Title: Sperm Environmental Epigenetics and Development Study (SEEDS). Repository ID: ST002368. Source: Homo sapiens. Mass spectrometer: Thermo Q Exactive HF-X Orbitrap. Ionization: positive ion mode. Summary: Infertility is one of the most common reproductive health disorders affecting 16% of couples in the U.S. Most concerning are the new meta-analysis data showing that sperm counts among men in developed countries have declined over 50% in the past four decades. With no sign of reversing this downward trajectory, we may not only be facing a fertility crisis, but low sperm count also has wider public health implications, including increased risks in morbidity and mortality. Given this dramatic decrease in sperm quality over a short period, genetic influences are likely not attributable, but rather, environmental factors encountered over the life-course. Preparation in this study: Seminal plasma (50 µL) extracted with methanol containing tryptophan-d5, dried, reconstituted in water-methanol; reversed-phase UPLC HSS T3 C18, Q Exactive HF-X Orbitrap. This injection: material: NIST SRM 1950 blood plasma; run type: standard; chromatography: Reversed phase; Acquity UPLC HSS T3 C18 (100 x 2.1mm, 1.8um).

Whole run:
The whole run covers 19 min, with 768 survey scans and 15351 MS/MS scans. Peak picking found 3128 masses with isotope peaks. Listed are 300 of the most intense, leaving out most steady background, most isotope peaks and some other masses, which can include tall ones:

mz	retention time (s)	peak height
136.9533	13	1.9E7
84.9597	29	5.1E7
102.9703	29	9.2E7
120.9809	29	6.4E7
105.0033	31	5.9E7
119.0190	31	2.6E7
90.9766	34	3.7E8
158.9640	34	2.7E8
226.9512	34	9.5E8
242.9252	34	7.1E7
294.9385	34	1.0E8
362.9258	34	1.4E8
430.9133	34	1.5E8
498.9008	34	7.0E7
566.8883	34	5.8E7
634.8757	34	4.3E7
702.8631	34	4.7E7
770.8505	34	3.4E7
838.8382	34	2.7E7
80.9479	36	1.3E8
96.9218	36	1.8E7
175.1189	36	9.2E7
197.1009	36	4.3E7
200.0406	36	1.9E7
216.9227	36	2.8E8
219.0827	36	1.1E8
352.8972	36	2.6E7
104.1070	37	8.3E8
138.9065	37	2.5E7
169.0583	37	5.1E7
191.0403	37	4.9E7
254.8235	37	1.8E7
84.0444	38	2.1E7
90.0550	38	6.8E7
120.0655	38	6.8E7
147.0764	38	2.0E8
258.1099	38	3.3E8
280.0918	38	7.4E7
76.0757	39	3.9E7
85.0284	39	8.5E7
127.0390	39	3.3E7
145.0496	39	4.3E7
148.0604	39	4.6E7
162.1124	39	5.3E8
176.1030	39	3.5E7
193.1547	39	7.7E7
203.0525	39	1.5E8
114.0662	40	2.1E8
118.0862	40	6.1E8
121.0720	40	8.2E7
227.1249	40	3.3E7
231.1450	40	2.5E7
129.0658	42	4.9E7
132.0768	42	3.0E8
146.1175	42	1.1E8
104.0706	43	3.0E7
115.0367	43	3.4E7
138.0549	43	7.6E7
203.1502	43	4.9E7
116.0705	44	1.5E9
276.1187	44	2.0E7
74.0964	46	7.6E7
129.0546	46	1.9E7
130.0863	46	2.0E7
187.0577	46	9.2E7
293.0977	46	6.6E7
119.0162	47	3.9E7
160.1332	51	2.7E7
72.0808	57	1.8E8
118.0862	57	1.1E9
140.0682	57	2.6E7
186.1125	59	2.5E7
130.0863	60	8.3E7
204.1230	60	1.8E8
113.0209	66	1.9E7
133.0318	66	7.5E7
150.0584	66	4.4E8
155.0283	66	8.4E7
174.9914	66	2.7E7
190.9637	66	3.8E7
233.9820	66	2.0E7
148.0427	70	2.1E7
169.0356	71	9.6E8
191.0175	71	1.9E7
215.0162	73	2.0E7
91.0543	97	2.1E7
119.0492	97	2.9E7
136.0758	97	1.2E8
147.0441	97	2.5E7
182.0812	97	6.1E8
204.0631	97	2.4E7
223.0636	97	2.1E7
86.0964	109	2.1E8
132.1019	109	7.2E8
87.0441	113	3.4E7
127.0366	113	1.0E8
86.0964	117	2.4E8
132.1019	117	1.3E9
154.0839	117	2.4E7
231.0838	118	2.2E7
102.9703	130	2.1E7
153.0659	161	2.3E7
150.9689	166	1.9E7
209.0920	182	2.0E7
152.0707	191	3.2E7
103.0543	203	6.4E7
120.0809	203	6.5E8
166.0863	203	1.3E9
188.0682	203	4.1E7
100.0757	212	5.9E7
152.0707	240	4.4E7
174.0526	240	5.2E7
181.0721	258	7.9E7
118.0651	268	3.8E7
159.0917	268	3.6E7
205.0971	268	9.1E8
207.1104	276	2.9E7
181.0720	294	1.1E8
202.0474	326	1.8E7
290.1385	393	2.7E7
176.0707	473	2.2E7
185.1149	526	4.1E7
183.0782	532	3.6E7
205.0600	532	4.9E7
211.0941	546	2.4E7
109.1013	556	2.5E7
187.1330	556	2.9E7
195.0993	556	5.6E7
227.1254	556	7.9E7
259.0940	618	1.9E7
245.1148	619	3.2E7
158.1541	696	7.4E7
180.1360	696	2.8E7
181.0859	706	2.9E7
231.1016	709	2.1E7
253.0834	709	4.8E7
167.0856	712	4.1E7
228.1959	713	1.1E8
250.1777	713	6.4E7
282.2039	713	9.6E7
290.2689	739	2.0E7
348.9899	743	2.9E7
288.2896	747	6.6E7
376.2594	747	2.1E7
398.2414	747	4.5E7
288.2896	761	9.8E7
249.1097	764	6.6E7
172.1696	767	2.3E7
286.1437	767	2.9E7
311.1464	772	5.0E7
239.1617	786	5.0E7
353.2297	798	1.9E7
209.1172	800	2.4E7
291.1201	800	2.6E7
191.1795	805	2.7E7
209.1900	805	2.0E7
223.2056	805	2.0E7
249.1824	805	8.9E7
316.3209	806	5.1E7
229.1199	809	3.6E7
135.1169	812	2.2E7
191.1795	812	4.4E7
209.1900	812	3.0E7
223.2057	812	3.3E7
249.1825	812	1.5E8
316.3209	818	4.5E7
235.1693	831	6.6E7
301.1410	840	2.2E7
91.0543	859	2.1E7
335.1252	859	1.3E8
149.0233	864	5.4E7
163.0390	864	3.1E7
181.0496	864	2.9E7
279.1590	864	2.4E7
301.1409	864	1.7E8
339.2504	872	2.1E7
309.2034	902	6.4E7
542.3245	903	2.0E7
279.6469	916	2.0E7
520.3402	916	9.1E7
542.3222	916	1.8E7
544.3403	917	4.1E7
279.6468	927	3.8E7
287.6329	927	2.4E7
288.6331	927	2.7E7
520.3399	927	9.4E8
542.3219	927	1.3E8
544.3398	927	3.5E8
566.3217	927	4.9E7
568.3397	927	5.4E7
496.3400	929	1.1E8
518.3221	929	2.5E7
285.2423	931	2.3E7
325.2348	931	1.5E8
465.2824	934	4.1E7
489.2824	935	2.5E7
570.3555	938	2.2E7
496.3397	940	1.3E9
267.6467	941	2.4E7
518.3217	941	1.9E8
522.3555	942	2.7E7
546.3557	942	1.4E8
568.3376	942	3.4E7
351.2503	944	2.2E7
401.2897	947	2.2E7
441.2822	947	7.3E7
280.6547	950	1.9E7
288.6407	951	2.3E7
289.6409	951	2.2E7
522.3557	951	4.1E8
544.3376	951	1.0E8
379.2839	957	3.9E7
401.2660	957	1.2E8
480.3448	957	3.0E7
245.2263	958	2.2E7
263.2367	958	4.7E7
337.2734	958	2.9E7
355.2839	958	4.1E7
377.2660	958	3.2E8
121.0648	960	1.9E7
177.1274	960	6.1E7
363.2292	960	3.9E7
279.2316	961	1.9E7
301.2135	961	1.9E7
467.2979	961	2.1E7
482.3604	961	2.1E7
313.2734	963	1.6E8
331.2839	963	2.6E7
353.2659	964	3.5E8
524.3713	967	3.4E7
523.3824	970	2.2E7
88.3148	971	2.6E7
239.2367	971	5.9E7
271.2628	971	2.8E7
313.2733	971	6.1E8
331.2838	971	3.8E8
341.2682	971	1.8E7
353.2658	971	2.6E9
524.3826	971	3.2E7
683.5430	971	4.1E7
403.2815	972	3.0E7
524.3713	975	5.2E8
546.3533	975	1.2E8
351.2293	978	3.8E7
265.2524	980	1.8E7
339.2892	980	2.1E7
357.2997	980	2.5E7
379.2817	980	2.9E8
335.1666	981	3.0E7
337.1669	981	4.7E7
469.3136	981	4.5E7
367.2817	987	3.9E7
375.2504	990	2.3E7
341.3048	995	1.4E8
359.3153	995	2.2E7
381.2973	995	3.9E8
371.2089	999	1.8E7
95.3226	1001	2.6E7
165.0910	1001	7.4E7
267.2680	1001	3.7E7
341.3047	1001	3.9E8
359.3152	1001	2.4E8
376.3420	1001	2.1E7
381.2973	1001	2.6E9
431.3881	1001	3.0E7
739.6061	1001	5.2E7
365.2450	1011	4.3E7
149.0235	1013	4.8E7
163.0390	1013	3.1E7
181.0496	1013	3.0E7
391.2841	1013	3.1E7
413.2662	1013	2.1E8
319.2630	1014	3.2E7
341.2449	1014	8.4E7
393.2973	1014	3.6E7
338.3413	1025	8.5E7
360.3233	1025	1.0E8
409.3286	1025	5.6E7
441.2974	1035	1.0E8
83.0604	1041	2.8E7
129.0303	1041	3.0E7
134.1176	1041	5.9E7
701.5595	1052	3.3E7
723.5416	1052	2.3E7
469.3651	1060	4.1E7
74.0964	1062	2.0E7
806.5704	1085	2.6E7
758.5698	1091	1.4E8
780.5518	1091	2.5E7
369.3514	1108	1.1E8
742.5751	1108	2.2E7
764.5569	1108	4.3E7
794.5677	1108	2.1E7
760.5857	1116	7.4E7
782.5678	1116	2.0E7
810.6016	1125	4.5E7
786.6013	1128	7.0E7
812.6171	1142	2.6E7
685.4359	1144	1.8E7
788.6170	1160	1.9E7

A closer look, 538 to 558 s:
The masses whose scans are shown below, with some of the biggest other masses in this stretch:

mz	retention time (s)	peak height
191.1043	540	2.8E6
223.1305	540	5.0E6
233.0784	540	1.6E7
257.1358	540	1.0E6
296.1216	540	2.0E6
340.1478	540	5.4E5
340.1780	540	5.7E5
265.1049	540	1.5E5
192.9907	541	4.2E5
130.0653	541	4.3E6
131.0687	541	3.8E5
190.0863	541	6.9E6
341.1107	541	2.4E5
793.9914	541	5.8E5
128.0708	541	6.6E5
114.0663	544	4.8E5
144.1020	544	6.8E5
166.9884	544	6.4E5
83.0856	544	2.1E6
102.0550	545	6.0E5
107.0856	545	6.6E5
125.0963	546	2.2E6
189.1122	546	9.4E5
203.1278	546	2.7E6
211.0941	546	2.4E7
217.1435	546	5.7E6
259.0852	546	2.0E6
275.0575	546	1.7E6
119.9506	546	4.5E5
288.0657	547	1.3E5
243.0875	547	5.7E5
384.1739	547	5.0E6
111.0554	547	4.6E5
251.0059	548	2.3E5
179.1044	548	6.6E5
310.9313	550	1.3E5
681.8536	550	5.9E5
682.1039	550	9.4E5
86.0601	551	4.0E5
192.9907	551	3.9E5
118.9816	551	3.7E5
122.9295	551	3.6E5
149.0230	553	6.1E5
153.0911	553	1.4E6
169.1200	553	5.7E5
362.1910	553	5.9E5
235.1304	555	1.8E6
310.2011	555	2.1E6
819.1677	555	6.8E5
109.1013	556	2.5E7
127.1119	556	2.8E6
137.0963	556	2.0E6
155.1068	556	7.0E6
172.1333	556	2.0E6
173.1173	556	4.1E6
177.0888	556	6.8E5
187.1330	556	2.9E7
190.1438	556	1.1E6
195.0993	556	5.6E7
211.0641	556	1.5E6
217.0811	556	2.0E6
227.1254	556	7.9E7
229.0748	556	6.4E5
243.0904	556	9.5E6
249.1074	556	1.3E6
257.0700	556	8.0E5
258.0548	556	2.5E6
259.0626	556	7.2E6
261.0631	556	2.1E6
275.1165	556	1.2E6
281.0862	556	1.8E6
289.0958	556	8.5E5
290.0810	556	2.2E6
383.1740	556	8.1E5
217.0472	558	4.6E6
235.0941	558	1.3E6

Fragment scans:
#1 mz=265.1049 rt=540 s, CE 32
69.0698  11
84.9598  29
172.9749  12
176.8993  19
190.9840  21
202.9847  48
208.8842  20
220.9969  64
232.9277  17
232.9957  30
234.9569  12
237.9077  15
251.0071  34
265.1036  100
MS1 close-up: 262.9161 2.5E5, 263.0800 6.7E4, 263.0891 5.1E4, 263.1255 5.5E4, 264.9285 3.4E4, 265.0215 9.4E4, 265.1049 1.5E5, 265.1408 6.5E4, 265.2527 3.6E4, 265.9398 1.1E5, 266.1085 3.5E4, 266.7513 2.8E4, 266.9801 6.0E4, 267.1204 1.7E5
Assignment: Ion formula probably C12H18NaO5+. Another ion of the same compound would help confirm this. Much of the strong signal is not assigned to this ion. The spectrum may be mixed.

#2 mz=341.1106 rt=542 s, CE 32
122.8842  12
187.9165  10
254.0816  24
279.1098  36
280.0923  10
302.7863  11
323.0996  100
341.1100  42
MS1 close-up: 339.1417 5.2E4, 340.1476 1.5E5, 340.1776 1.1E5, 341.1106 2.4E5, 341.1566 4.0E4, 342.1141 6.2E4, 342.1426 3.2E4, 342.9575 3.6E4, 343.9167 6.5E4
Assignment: Losses from the precursor: H2O to 323.0996. Tentative formulas, best first: C16H18N2NaO5+ 0.88. The first would be C16H18N2O5 as [M+Na]+. Under C16H18N2NaO5+: peaks explained: 323.0996 C16H16N2NaO4+, 279.1098 C15H16N2NaO2+, 254.0816 C15H12NO3+. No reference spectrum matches.

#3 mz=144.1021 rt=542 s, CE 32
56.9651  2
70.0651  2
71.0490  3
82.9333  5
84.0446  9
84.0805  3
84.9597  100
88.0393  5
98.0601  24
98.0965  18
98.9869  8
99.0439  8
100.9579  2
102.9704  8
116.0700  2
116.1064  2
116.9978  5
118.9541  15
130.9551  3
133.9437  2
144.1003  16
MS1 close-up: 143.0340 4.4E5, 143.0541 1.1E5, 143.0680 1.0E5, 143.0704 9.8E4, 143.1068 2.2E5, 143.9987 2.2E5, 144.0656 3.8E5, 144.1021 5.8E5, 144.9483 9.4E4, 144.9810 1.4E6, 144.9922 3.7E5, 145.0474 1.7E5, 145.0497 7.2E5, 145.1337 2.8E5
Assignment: Composition C7H14NO2+; not identified further. Much of the strong signal is not assigned to this ion. The spectrum may be mixed.

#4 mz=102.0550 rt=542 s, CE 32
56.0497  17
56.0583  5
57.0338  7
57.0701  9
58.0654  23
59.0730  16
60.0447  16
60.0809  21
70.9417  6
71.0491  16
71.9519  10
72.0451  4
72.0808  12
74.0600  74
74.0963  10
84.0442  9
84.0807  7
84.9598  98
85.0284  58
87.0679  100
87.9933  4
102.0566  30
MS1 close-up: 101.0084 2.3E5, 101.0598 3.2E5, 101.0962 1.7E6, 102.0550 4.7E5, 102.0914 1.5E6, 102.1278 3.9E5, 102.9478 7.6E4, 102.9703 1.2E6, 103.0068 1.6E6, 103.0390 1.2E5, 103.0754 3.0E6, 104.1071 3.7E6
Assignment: Ion C4H8NO2+, likely [M+H]+ of C4H7NO2; structure open. The spectrum may be mixed.

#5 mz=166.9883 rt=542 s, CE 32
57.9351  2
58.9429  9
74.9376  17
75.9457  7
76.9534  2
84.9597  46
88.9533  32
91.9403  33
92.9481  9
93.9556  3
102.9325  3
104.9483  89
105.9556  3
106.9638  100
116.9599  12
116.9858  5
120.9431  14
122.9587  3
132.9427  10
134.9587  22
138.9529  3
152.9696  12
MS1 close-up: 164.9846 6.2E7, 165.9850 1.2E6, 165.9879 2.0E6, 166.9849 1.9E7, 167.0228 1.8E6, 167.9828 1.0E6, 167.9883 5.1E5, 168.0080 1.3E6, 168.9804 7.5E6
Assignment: Reads as inorganic or metal-containing ion. (p = 0.80) The spectrum may be mixed.

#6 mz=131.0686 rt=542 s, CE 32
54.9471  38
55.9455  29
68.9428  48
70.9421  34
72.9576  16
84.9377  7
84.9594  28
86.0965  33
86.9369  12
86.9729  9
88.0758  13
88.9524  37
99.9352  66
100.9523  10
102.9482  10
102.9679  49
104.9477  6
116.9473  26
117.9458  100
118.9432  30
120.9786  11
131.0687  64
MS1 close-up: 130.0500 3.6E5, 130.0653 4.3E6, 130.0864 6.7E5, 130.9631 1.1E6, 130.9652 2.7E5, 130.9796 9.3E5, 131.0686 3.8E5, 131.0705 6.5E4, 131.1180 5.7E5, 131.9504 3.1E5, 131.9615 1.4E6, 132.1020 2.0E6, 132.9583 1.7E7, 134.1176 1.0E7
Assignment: No confident formula. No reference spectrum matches. The spectrum may be mixed.

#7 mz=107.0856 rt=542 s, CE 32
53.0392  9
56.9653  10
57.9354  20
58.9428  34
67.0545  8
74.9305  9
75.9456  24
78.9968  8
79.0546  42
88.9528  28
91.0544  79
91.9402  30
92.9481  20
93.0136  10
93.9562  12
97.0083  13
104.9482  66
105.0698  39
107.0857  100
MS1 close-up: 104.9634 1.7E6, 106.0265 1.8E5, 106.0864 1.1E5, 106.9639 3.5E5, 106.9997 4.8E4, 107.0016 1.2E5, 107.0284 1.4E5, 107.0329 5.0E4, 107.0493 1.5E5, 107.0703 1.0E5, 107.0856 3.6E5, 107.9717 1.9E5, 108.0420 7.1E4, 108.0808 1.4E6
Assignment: Composition C8H11+; not identified further. Possibly formed in the source. The spectrum may be mixed.

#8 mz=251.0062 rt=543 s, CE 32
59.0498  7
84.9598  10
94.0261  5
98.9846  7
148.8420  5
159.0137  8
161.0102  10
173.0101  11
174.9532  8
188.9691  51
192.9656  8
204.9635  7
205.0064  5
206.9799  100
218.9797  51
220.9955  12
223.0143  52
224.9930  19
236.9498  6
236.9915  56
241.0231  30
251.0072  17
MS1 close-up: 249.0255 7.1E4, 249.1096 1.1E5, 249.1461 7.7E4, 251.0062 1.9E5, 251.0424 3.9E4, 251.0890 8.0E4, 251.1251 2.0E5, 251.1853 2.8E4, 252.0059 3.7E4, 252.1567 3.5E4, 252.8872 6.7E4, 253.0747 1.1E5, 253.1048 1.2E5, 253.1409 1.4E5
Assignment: Losses from the precursor: CH4O to 218.9797. No confident formula. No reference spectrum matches. The spectrum may be mixed.

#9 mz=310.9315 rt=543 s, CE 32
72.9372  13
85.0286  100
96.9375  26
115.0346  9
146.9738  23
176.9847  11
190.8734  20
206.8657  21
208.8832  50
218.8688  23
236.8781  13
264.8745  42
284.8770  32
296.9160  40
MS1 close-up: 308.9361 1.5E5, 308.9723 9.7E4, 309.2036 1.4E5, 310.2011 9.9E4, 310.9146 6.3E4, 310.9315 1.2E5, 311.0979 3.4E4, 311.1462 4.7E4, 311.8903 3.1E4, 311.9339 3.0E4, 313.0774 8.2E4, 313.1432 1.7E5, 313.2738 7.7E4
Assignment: Reads as inorganic or metal-containing ion. (p = 0.80) The spectrum may be mixed.

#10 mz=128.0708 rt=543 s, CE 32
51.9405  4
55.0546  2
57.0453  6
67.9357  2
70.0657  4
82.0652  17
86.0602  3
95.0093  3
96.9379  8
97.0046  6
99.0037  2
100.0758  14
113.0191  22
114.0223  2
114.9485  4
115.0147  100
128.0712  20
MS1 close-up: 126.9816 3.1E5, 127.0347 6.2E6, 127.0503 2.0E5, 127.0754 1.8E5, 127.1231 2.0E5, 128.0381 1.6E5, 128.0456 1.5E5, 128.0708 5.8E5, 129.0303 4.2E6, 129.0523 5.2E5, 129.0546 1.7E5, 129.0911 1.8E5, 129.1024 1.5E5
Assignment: Composition C6H10NO2+; not identified further. A better scan would help confirm this. Much of the strong signal is not assigned to this ion. The spectrum may be mixed.

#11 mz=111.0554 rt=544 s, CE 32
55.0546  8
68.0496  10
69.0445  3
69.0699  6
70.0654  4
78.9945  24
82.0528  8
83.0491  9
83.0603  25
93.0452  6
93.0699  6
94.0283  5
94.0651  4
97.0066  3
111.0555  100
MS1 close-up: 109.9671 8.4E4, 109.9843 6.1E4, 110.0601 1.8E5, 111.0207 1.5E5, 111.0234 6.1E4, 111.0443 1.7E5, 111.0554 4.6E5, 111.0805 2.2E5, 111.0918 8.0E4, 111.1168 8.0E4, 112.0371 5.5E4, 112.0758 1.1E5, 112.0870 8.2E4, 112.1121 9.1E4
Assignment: Ion C5H7N2O+, likely [M+H]+ of C5H6N2O; structure open. (p = 0.85) The spectrum may be mixed.
Ranked candidates for C5H6N2O [M+H]+:
  Imidazole-4-acetaldehyde, O=CCc1c[nH]cn1, p=44%
  not listed, p=56%
Peak assignments:
  111.0555: precursor
  94.0283: C5H4NO+ (NH3 lost)
  93.0452: C5H5N2+ (H2O lost)
  83.0603: C4H7N2+ (CO lost)
  69.0445: C3H5N2+ (C2H2O lost)
  68.0496: C4H6N+ (HNCO lost)
  55.0546: C4H7+ (CN2O lost)

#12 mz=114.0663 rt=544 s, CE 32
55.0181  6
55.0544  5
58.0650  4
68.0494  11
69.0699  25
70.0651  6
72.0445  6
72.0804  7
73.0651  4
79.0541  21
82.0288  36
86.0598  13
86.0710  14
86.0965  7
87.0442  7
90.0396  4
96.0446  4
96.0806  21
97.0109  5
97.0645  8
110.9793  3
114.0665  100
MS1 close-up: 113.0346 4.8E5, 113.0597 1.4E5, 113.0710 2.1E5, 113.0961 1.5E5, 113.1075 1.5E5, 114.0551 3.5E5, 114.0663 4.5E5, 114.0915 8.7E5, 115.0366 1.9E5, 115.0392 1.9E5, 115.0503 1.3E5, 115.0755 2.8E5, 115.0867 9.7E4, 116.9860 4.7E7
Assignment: Composition C4H8N3O+; not identified further. Possibly formed in the source. The spectrum may be mixed.

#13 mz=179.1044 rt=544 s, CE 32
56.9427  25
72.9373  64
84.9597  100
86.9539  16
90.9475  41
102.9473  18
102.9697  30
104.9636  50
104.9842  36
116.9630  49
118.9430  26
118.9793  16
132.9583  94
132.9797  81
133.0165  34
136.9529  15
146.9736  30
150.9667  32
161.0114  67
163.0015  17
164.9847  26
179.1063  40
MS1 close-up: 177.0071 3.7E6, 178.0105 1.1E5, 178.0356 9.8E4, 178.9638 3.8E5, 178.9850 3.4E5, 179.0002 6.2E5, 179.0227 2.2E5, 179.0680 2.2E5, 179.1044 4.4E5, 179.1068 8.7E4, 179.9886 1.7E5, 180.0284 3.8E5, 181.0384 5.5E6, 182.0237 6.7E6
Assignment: Ion formula probably C9H16NaO2+. Another ion of the same compound would help confirm this. Much of the strong signal is not assigned to this ion. The spectrum may be mixed.

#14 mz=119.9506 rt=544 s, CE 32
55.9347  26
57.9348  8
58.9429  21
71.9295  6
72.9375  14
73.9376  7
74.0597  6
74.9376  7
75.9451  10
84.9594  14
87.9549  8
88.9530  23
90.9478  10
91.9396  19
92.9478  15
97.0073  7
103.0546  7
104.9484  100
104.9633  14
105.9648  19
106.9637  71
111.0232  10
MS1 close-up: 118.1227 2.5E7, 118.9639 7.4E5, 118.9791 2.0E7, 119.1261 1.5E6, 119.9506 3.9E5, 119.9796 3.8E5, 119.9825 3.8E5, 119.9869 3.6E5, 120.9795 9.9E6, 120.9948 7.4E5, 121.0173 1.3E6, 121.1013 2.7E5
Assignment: Reads as inorganic or metal-containing ion. (p = 0.80) The spectrum may be mixed.

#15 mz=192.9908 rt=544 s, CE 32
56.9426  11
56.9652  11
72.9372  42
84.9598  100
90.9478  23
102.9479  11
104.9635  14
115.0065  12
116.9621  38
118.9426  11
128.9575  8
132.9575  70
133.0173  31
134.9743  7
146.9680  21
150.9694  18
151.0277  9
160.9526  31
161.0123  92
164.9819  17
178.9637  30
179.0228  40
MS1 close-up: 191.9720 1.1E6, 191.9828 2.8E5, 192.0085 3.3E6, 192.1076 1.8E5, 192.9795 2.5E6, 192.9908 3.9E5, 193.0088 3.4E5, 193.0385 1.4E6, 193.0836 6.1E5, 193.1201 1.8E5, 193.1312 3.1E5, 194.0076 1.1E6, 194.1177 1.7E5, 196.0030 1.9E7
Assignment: Reads as inorganic or metal-containing ion. (p = 0.80) The spectrum may be mixed.

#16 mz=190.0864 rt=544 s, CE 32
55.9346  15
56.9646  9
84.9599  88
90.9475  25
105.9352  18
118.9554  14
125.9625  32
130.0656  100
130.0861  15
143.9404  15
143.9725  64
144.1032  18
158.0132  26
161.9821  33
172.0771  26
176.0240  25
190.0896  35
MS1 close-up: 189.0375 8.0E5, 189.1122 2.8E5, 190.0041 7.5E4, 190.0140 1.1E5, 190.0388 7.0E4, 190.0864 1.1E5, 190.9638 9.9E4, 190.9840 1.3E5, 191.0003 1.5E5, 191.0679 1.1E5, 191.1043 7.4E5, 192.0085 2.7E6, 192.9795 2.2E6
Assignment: Tentatively Indole-3-propionic acid, O=C(O)CCc1c[nH]c2ccccc12 (C11H11NO2, [M+H]+). Much of the strong signal is not assigned to this ion. The spectrum may be mixed.

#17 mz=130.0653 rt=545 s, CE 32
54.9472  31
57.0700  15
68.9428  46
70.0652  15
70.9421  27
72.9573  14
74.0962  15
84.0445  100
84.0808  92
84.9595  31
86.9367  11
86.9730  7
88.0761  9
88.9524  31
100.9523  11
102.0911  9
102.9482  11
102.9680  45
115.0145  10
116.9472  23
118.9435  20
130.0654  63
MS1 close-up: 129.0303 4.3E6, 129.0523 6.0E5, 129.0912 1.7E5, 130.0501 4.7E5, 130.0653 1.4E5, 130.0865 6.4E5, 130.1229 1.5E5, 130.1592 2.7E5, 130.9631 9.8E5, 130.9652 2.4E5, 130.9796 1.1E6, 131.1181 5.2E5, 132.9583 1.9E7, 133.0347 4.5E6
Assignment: No confident formula. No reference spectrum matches. The spectrum may be mixed.

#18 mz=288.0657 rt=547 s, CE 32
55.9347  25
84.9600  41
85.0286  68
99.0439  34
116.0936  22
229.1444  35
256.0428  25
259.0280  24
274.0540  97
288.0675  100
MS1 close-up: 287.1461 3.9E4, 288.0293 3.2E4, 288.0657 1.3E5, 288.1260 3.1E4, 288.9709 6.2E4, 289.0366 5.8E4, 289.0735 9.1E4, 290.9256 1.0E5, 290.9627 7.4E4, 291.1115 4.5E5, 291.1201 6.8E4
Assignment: Low-mass fragments fit 99.0439 C5H7O2+, 85.0286 C4H5O2+. No confident formula. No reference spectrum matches.

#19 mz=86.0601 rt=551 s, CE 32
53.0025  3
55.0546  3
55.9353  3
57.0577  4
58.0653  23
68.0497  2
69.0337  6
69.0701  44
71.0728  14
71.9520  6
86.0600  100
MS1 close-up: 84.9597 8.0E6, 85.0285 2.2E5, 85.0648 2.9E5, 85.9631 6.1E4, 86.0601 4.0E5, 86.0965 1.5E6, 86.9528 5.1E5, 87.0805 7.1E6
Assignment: Composition C4H8NO+; not identified further. Possibly formed in the source. The spectrum may be mixed.

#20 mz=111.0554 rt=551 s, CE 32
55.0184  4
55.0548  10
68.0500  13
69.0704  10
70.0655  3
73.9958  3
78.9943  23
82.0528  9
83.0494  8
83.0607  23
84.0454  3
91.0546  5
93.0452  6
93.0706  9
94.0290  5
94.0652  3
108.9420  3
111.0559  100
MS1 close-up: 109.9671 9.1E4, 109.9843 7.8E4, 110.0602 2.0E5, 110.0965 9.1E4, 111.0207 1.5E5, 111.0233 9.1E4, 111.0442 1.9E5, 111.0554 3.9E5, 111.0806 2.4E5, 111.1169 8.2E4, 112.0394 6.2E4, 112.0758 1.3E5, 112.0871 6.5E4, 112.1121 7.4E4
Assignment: Ion C5H7N2O+, likely [M+H]+ of C5H6N2O; structure open. (p = 0.84) The spectrum may be mixed.
Ranked candidates for C5H6N2O [M+H]+:
  Imidazole-4-acetaldehyde, O=CCc1c[nH]cn1, p=44%
  not listed, p=56%
Peak assignments:
  111.0559: precursor
  94.0290: C5H4NO+ (NH3 lost)
  93.0452: C5H5N2+ (H2O lost)
  84.0454: C4H6NO+ (HCN lost)
  83.0607: C4H7N2+ (CO lost)
  68.0500: C4H6N+ (HNCO lost)
  55.0548: C4H7+ (CN2O lost)
  55.0184: C3H3O+ (C2H4N2 lost)

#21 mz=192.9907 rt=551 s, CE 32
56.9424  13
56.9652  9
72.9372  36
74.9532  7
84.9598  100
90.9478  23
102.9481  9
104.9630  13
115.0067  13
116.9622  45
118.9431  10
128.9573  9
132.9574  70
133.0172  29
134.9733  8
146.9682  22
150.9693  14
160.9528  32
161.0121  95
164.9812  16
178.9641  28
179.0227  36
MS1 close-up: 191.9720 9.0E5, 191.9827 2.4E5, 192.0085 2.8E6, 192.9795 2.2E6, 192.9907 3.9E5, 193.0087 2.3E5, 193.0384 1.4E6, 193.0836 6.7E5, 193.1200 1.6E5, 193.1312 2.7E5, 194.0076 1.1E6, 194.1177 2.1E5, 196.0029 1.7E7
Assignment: Reads as inorganic or metal-containing ion. (p = 0.80) The spectrum may be mixed.

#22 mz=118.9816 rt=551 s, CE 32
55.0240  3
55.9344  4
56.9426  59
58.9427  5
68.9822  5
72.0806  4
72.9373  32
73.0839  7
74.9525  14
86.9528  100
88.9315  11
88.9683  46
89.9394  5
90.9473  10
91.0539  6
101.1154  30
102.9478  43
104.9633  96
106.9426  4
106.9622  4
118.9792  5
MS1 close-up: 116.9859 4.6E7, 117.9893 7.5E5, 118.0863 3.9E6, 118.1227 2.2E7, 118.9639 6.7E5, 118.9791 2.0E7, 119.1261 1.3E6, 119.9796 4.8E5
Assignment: Reads as inorganic or metal-containing ion. (p = 0.80)

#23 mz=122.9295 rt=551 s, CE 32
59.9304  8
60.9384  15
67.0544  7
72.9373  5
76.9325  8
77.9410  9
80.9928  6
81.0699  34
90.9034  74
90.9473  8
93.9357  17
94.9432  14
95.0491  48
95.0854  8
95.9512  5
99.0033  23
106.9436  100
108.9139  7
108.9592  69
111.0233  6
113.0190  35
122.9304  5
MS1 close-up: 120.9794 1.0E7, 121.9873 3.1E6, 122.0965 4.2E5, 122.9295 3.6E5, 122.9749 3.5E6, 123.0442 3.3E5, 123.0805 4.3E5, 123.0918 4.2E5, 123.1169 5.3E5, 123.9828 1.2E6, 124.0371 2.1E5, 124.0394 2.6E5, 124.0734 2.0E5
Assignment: Losses from the precursor: CH4O to 90.9034. No confident formula. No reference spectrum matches. The spectrum may be mixed.

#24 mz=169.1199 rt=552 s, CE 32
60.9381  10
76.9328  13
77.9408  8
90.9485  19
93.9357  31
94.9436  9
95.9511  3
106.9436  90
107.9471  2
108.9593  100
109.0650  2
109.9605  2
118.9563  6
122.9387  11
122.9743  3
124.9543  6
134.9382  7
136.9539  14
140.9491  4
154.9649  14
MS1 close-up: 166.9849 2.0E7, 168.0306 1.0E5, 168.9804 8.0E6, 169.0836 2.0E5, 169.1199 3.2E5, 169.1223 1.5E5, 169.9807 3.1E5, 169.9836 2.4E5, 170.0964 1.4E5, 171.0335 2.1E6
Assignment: Reads as inorganic or metal-containing ion. (p = 0.80) The spectrum may be mixed.

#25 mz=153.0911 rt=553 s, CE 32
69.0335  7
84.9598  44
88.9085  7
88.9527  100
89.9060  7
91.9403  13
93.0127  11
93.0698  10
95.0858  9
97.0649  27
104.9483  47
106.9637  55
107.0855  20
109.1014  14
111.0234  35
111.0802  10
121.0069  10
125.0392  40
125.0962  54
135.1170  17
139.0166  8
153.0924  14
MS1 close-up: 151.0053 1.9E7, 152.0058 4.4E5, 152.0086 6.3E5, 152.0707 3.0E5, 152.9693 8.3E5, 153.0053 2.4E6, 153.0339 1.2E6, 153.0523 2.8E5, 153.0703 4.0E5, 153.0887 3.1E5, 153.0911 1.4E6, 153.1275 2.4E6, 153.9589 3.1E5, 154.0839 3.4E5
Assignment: Ion formula probably C9H13O2+. Much of the strong signal is not assigned to this ion. The spectrum may be mixed.

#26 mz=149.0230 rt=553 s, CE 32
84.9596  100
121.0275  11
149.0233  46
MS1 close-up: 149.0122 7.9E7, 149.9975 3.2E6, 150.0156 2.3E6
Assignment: Ion formula probably C8H5O3+. Possibly formed in the source. Much of the strong signal is not assigned to this ion. The spectrum may be mixed.

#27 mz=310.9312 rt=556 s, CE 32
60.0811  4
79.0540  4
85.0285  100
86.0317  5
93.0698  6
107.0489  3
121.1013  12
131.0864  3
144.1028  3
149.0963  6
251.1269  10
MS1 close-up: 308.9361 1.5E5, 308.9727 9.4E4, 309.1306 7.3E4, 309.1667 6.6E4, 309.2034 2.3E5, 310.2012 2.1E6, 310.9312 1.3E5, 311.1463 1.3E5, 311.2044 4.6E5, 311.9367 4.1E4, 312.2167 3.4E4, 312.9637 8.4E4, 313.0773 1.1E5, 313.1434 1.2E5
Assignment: Reads as inorganic or metal-containing ion. A better scan would help confirm this. (p = 0.78) The spectrum may be mixed.

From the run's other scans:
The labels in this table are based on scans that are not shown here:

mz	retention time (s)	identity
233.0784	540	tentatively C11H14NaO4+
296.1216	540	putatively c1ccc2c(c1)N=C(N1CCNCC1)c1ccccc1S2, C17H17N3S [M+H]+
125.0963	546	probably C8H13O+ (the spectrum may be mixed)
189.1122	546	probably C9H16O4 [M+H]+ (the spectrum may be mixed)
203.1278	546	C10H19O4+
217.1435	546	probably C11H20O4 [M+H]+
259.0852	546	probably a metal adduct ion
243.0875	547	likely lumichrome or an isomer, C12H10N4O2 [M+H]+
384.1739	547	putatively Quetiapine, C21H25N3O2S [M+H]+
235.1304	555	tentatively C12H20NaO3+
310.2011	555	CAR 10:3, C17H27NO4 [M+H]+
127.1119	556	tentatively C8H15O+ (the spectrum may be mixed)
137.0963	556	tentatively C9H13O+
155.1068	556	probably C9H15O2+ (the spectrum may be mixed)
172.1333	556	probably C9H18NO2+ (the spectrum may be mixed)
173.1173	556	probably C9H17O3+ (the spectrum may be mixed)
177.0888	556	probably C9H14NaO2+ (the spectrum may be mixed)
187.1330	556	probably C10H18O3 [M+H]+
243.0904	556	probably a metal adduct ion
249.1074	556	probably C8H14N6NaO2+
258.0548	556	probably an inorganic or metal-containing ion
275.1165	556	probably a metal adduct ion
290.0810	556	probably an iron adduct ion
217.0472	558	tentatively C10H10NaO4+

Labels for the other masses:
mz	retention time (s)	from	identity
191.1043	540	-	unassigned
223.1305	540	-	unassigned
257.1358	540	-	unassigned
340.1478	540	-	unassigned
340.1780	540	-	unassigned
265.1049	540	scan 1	tentatively C12H18NaO5+ (the spectrum may be mixed)
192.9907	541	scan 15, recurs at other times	probably an inorganic or metal-containing ion (perhaps background, or a peak's tail)
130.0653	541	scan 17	unassigned
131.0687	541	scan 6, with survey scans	probably an isotope peak of 130.0653
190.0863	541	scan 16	tentatively Indole-3-propionic acid, C11H11NO2 [M+H]+ (the spectrum may be mixed)
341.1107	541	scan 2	unassigned
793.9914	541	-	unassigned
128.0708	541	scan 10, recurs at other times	probably C6H10NO2+ (the spectrum may be mixed) (perhaps background, or a peak's tail)
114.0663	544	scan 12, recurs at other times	probably C4H8N3O+ (the spectrum may be mixed) (perhaps background, or a peak's tail)
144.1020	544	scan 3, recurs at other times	probably C7H14NO2+ (the spectrum may be mixed) (perhaps background, or a peak's tail)
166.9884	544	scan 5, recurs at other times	probably an inorganic or metal-containing ion (perhaps background, or a peak's tail)
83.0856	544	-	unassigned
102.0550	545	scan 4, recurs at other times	probably C4H7NO2 [M+H]+ (the spectrum may be mixed) (perhaps background, or a peak's tail)
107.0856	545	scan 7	probably C8H11+ (the spectrum may be mixed)
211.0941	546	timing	probably [M+Na]+ of the molecule that gives 189.1122 (C9H16O4)
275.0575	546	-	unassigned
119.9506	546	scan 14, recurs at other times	probably an inorganic or metal-containing ion (perhaps background, or a peak's tail)
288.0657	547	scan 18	unassigned
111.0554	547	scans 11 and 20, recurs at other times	probably C5H6N2O [M+H]+ (the spectrum may be mixed) (perhaps background, or a peak's tail)
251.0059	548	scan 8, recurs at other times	unassigned (perhaps background, or a peak's tail)
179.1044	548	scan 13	tentatively C9H16NaO2+ (the spectrum may be mixed)
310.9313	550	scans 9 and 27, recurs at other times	probably an inorganic or metal-containing ion (perhaps background, or a peak's tail)
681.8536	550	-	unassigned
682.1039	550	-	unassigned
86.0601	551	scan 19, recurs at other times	probably C4H8NO+ (the spectrum may be mixed) (perhaps background, or a peak's tail)
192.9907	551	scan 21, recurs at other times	probably an inorganic or metal-containing ion (perhaps background, or a peak's tail)
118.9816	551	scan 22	probably an inorganic or metal-containing ion
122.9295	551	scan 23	unassigned
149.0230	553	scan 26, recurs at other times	tentatively C8H5O3+ (the spectrum may be mixed) (perhaps background, or a peak's tail)
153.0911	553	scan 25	tentatively C9H13O2+ (the spectrum may be mixed)
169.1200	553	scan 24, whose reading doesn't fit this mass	unassigned
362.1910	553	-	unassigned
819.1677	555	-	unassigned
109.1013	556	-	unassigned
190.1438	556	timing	probably [M+NH4]+ of the molecule that gives 173.1173 (C9H16O3)
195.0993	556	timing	probably [M+Na]+ of the molecule that gives 173.1173 (C9H16O3)
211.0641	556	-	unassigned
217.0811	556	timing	probably [M+2Na-H]+ of the molecule that gives 173.1173 (C9H16O3)
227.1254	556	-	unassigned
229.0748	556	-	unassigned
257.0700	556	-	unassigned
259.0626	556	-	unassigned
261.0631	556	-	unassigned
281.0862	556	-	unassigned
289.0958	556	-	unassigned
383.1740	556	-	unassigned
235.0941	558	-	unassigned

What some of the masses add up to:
- At 546 s, 2 masses probably come from one molecule, C9H16O4: 189.1122 [M+H]+ and 211.0941 [M+Na]+.
- At 556 s, 4 masses probably come from one molecule, C9H16O3: 173.1173 [M+H]+, 195.0993 [M+Na]+, 190.1438 [M+NH4]+ and 217.0811 [M+2Na-H]+.